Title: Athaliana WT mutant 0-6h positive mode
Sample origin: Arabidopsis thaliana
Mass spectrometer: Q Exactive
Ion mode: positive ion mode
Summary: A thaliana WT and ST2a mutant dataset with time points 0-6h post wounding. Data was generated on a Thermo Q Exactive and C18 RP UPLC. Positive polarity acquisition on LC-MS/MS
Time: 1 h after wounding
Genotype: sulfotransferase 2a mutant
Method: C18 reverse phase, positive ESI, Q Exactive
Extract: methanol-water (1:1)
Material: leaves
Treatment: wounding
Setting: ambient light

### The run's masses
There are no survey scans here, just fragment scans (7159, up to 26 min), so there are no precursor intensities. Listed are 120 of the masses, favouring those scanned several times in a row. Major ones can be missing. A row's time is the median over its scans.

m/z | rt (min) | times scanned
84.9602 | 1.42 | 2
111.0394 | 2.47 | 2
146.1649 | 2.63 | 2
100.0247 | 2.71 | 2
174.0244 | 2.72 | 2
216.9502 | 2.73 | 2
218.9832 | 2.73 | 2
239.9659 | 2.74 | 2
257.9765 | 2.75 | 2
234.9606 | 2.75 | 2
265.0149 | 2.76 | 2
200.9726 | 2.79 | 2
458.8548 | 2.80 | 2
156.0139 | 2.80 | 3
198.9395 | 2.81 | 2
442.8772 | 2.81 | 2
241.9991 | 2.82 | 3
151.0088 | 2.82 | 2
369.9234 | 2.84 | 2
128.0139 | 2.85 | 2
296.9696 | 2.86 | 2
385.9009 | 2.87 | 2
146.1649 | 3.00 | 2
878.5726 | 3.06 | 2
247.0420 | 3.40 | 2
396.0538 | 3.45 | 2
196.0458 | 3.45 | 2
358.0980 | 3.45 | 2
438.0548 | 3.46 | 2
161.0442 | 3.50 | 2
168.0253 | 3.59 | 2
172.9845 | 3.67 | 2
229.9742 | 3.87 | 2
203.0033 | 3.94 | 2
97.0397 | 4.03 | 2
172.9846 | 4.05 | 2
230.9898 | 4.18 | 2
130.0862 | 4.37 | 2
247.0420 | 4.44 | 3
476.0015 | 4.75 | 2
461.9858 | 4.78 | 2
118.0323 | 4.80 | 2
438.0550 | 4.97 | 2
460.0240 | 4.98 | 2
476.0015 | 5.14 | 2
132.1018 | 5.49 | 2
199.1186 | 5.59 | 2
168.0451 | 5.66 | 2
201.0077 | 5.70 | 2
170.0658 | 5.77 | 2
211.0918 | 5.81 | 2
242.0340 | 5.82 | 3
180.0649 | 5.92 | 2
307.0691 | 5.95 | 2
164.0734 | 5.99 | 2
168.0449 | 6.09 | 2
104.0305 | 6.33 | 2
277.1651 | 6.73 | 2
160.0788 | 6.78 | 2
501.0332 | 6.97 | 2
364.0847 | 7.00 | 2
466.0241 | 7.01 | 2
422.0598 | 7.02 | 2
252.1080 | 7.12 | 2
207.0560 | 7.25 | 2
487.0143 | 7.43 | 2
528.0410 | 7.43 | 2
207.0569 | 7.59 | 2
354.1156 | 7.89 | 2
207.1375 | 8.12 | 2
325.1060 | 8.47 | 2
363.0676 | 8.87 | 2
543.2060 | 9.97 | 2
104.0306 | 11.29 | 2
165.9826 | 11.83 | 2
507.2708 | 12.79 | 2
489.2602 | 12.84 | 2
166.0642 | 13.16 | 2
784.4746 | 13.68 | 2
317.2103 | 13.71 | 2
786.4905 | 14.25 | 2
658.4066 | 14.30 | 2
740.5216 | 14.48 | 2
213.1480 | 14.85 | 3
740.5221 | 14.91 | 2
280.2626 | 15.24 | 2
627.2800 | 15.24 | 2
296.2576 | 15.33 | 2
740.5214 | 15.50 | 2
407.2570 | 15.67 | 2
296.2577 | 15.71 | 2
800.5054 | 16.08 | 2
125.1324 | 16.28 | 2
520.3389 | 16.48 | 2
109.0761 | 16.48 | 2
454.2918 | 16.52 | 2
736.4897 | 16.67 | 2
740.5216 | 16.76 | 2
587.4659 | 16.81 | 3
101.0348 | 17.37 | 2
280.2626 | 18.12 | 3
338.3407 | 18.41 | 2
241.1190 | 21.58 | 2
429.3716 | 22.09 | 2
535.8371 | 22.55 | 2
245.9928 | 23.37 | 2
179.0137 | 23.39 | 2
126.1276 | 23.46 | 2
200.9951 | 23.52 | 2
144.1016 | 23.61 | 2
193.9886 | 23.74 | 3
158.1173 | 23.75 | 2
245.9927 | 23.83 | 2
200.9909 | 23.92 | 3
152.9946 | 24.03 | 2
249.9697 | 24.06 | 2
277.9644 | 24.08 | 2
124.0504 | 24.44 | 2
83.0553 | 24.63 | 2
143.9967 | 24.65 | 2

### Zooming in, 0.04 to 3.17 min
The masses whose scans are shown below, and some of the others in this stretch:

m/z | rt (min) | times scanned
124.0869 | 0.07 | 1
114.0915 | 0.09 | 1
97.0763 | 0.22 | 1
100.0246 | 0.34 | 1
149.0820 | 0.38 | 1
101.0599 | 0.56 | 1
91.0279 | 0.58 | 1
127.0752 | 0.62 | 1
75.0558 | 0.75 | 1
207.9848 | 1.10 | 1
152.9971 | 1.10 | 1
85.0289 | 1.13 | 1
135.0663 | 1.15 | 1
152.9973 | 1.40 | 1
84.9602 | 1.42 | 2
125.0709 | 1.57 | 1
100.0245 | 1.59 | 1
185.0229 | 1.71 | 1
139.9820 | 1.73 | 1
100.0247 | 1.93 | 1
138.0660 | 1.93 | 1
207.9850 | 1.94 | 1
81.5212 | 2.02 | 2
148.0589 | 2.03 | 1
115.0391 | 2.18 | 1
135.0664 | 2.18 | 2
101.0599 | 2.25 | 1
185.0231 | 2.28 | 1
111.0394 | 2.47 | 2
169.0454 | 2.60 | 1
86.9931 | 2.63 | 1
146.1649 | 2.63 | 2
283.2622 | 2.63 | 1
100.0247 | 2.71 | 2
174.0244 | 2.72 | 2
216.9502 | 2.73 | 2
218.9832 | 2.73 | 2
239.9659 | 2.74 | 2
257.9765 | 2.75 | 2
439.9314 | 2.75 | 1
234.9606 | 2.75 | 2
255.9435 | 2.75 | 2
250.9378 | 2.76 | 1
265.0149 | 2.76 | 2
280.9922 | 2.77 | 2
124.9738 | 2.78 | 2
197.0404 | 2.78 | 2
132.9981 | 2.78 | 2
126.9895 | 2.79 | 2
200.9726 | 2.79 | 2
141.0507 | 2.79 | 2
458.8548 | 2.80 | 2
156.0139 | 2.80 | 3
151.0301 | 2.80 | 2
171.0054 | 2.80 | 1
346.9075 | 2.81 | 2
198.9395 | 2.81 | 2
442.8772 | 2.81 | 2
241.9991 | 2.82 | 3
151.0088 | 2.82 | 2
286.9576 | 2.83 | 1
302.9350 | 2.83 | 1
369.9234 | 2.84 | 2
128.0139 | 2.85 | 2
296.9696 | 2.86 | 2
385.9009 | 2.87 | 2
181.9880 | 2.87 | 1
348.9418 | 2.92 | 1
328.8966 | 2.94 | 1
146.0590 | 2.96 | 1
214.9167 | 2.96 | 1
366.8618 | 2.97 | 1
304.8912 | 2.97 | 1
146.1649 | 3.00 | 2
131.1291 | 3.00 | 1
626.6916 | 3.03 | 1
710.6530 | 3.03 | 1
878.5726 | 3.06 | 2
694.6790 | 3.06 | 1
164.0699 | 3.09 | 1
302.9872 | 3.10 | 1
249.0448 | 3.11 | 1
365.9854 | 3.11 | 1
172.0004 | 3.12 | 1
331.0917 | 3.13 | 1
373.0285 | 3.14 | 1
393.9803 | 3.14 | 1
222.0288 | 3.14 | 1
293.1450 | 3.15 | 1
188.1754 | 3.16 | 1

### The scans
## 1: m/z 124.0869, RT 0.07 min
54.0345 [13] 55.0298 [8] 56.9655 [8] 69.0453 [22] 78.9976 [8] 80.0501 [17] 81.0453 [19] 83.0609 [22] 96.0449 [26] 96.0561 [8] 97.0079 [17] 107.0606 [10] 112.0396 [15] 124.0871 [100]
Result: The ion is C6H10N3+. Estimated probability 0.99.
Fragment ions: m/z 54.0345 C3H4N+; m/z 55.0298 C2H3N2+; m/z 69.0453 C3H5N2+; m/z 80.0501 C5H6N+; m/z 81.0453 C4H5N2+; m/z 83.0609 C4H7N2+; m/z 96.0561 C4H6N3+; m/z 107.0606 C6H7N2+; m/z 124.0871 C6H10N3+ precursor

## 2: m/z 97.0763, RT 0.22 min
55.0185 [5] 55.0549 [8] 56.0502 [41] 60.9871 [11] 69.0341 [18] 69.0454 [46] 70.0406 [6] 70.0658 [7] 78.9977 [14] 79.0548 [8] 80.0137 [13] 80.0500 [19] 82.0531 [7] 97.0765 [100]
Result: Tentative composition C5H9N2+. Estimated probability 0.85.
Fragment ions: m/z 55.0549 C4H7+; m/z 56.0502 C3H6N+; m/z 69.0454 C3H5N2+; m/z 70.0658 C4H8N+; m/z 80.0500 C5H6N+; m/z 97.0765 C5H9N2+ precursor

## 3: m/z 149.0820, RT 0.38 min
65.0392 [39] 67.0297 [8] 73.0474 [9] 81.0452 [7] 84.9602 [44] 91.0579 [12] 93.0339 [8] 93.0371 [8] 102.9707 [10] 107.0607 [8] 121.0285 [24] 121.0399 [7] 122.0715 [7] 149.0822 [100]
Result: Likely formula C7H8N4 ([M+H]+, ion C7H9N4+).

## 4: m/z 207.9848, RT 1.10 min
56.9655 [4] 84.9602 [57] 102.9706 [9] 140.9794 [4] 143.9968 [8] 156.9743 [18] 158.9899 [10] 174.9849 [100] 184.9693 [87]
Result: Likely inorganic or metal-containing ion. Estimated probability 0.80.

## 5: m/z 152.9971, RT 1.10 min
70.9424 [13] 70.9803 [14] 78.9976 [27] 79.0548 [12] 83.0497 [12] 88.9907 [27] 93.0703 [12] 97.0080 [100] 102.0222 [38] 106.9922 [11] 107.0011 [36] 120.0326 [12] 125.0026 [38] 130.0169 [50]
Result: Reads as aluminium adduct ion (AlC3H5NO3Na+). Estimated probability 0.57.

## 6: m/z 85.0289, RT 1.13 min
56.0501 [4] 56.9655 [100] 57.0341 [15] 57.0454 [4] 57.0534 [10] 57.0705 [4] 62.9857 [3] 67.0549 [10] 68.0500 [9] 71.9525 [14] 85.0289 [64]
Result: Likely formula C4H4O2 ([M+H]+, ion C4H5O2+).

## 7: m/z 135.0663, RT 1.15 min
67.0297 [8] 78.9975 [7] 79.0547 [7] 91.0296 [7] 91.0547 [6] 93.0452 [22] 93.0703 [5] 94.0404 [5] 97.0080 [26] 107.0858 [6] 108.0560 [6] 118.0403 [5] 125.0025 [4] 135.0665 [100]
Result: Likely formula C6H6N4 ([M+H]+, ion C6H7N4+).

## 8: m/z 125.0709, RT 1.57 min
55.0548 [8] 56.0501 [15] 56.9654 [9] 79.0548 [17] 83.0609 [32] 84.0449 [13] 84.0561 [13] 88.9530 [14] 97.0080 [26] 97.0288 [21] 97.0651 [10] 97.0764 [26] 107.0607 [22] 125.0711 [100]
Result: Tentative composition C6H9N2O+.

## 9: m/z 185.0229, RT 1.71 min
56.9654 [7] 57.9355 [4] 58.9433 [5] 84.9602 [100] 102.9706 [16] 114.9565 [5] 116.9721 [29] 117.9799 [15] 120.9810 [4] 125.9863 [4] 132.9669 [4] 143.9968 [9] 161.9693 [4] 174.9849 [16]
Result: Likely inorganic or metal-containing ion. Estimated probability 0.80.

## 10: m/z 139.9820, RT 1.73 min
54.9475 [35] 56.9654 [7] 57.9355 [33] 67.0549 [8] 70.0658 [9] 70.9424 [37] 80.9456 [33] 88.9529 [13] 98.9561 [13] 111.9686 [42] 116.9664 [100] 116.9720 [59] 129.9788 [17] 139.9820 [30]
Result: Likely inorganic or metal-containing ion. Estimated probability 0.80.

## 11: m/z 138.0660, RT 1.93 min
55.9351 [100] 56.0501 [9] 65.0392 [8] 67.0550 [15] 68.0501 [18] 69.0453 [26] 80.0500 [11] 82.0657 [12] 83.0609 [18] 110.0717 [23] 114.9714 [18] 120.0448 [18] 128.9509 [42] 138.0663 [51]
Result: The ion is C6H8N3O+. This scan alone may not settle the call.

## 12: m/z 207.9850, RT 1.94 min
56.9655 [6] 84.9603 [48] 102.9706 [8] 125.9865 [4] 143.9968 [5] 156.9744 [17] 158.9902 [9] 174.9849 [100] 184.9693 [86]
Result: Likely inorganic or metal-containing ion. Estimated probability 0.80.

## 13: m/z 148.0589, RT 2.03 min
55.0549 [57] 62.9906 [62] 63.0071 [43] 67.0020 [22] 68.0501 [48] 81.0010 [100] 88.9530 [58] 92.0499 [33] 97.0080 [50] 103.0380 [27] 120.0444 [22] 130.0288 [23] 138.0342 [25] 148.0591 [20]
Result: Neutral losses: CH3NO to 103.0380. Formula: undetermined. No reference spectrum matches.

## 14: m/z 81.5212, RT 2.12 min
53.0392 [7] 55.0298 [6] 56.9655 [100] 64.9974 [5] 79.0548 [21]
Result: Formula: undetermined. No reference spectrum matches.

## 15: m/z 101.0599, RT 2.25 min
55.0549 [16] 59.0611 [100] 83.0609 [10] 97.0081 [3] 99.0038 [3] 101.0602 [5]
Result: Neutral losses: CH2O2 to 55.0549. Small ions: 59.0611 C2H7N2+, 55.0549 C4H7+. Formula: undetermined. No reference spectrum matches.

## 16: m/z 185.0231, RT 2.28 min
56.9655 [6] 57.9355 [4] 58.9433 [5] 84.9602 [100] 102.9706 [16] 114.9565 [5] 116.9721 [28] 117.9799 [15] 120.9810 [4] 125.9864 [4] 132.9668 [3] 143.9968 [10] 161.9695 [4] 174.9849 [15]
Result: Likely inorganic or metal-containing ion. Estimated probability 0.80.

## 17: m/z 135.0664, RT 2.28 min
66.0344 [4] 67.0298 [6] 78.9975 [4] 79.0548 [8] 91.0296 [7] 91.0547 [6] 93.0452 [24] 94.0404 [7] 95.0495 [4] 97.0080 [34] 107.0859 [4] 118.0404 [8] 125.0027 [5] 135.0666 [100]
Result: Likely formula C6H6N4 ([M+H]+, ion C6H7N4+).

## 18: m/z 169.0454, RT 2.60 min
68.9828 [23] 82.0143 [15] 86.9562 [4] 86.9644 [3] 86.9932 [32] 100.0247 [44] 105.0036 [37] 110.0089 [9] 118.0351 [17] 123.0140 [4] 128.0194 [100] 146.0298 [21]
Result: Reads as magnesium adduct ion (MgC5H9N2O3+). Estimated probability 0.85.

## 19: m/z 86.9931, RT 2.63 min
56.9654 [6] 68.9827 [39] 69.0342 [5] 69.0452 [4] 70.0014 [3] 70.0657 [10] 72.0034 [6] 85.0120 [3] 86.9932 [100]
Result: Likely inorganic or metal-containing ion. Estimated probability 0.80.

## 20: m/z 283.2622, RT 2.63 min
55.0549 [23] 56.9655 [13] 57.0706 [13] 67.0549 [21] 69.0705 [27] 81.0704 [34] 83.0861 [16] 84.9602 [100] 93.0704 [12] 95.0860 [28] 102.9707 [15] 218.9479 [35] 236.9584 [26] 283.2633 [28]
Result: The ion is C18H35O2+. This scan alone may not settle the call.

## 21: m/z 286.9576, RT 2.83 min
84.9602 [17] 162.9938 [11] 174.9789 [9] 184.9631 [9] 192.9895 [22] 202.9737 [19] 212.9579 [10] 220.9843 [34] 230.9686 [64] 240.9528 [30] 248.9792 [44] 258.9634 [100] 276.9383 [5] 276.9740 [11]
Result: Likely inorganic or metal-containing ion. Estimated probability 0.80.

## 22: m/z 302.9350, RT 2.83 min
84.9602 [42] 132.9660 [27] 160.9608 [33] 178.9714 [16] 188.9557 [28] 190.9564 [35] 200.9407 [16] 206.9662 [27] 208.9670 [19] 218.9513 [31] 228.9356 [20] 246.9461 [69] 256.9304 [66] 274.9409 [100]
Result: Likely inorganic or metal-containing ion. Estimated probability 0.80.

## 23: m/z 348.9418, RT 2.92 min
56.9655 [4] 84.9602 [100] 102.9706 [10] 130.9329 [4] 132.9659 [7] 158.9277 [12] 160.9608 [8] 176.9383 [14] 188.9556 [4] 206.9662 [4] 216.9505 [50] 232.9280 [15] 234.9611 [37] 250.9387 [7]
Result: Likely inorganic or metal-containing ion. Estimated probability 0.80.

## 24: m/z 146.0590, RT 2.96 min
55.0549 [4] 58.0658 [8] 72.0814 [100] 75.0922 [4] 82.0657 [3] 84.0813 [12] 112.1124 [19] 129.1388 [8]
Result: Tentative composition C9H8NO+. This scan alone may not settle the call. Some main peaks are unassigned, so the spectrum may be mixed.

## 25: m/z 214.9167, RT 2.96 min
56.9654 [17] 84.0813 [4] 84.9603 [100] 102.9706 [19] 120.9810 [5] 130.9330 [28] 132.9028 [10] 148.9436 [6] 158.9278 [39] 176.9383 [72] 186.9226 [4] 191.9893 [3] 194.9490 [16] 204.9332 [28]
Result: Likely inorganic or metal-containing ion. Estimated probability 0.80.

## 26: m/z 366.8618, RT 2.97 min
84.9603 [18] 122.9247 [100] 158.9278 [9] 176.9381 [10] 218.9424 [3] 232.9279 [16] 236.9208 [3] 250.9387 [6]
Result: Likely inorganic or metal-containing ion. Estimated probability 0.80.

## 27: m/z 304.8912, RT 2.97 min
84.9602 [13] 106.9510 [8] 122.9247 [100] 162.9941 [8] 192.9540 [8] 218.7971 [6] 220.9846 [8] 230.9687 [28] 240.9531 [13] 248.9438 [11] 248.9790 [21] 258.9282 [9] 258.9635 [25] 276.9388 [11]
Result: Likely inorganic or metal-containing ion. Estimated probability 0.80.

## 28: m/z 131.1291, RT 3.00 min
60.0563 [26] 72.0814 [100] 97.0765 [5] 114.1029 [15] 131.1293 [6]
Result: Likely Agmatine, N=C(N)NCCCCN or a close isomer (C5H14N4, [M+H]+). Estimated probability 0.87. Likely class: Organonitrogen compounds.
Structure candidates for C5H14N4 [M+H]+, most likely first: Agmatine, N=C(N)NCCCCN: 47%; not listed: 53%
Fragment ions: m/z 72.0814 C4H10N+; m/z 114.1029 C5H12N3+; m/z 131.1293 C5H15N4+ precursor

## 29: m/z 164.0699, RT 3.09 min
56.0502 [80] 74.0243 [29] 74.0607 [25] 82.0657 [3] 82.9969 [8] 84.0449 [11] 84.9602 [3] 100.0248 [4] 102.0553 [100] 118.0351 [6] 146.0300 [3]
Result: Tentative formulas, best first: C9H10NO2+ 0.74. Under C9H10NO2+: assigned ions: 84.0449 C4H6NO+, 74.0243 C2H4NO2+, 56.0502 C3H6N+. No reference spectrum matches.

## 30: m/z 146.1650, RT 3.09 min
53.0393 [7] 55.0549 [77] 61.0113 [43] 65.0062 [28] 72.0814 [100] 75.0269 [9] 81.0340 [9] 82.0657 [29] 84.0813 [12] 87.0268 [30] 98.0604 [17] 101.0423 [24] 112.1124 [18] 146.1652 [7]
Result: Likely spermidine, NCCCCNCCCN or a close isomer (C7H19N3, [M+H]+).

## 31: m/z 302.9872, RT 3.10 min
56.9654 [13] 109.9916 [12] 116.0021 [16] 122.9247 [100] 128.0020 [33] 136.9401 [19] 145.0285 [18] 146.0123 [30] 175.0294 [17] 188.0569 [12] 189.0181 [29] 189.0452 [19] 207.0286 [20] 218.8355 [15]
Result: Neutral losses: C6H12O6 to 122.9247. Formula: undetermined. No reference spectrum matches.

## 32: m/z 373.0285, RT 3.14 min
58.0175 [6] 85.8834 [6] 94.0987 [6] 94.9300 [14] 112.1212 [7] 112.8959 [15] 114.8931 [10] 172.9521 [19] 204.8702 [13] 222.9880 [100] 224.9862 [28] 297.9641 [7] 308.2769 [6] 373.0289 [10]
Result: Likely inorganic or metal-containing ion. Estimated probability 0.80.

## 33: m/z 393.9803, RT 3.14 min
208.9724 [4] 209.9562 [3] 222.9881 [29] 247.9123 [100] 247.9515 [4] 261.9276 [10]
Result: Likely inorganic or metal-containing ion. Estimated probability 0.80.

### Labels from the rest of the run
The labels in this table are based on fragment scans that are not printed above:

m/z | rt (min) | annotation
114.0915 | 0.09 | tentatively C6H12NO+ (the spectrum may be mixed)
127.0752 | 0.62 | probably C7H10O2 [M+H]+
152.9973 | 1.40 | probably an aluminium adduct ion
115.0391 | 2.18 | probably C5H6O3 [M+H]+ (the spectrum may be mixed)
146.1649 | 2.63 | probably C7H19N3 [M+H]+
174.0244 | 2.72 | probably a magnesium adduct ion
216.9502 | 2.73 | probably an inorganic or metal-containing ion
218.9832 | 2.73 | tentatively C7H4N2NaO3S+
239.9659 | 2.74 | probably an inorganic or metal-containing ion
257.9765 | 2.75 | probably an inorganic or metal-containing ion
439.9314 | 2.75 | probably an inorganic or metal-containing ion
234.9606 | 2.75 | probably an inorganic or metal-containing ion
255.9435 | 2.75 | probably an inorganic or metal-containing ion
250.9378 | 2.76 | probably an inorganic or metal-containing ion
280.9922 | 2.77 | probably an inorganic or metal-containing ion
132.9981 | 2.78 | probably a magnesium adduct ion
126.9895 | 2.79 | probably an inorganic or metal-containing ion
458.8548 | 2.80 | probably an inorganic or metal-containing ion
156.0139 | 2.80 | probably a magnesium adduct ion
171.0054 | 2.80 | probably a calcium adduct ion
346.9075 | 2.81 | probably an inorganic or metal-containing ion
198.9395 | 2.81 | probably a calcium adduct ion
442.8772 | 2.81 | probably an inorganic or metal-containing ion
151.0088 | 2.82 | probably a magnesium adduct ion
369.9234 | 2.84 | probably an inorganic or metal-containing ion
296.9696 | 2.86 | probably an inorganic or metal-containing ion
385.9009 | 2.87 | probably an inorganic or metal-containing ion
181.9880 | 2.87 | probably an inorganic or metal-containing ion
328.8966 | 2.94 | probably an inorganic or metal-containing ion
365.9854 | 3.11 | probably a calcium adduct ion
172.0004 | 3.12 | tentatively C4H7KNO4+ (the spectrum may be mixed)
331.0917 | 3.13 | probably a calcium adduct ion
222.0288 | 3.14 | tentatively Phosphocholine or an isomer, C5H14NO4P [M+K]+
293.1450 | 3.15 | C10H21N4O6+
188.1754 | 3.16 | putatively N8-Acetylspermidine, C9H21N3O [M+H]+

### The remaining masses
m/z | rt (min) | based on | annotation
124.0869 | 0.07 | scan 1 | C6H10N3+
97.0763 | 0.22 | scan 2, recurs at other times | tentatively C5H9N2+ (perhaps background, or a peak's tail)
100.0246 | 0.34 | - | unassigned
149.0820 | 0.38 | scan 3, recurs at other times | probably C7H8N4 [M+H]+ (perhaps background, or a peak's tail)
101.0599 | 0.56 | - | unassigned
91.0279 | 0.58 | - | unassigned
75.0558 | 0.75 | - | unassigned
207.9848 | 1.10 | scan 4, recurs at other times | probably an inorganic or metal-containing ion (perhaps background, or a peak's tail)
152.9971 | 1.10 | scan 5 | probably an aluminium adduct ion
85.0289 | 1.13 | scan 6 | probably C4H4O2 [M+H]+
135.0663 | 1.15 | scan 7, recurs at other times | probably C6H6N4 [M+H]+ (perhaps background, or a peak's tail)
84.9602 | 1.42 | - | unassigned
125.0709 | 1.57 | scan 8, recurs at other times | tentatively C6H9N2O+ (perhaps background, or a peak's tail)
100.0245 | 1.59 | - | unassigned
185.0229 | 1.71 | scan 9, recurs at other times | probably an inorganic or metal-containing ion (perhaps background, or a peak's tail)
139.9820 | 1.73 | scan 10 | probably an inorganic or metal-containing ion
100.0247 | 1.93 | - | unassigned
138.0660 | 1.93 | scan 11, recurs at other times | probably C6H8N3O+ (perhaps background, or a peak's tail)
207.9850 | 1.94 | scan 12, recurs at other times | probably an inorganic or metal-containing ion (perhaps background, or a peak's tail)
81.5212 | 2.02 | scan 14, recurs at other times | unassigned (perhaps background, or a peak's tail)
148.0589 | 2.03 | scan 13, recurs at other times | unassigned (perhaps background, or a peak's tail)
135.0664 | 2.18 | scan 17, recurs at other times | probably C6H6N4 [M+H]+ (perhaps background, or a peak's tail)
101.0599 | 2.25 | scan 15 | unassigned
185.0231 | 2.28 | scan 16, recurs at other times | probably an inorganic or metal-containing ion (perhaps background, or a peak's tail)
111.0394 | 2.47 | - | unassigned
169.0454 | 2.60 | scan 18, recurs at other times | probably a magnesium adduct ion (perhaps background, or a peak's tail)
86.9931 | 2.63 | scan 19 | probably an inorganic or metal-containing ion
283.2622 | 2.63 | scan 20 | probably C18H35O2+
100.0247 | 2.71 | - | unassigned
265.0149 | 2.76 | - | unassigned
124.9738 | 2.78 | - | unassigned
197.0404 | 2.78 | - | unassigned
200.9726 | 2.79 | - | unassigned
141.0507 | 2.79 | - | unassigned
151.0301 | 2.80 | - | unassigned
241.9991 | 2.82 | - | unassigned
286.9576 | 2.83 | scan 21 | probably an inorganic or metal-containing ion
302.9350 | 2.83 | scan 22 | probably an inorganic or metal-containing ion
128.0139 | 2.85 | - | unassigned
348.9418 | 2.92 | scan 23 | probably an inorganic or metal-containing ion
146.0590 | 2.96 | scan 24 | tentatively C9H8NO+ (the spectrum may be mixed)
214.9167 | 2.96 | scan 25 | probably an inorganic or metal-containing ion
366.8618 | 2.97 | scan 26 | probably an inorganic or metal-containing ion
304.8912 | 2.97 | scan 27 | probably an inorganic or metal-containing ion
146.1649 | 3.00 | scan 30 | likely spermidine or an isomer, C7H19N3 [M+H]+
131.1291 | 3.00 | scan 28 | likely Agmatine or an isomer, C5H14N4 [M+H]+
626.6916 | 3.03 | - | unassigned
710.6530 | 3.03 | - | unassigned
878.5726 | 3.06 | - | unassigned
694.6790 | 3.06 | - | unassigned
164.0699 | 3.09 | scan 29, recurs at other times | unassigned (perhaps background, or a peak's tail)
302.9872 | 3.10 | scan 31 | unassigned
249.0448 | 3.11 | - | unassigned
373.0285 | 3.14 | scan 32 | probably an inorganic or metal-containing ion
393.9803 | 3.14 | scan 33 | probably an inorganic or metal-containing ion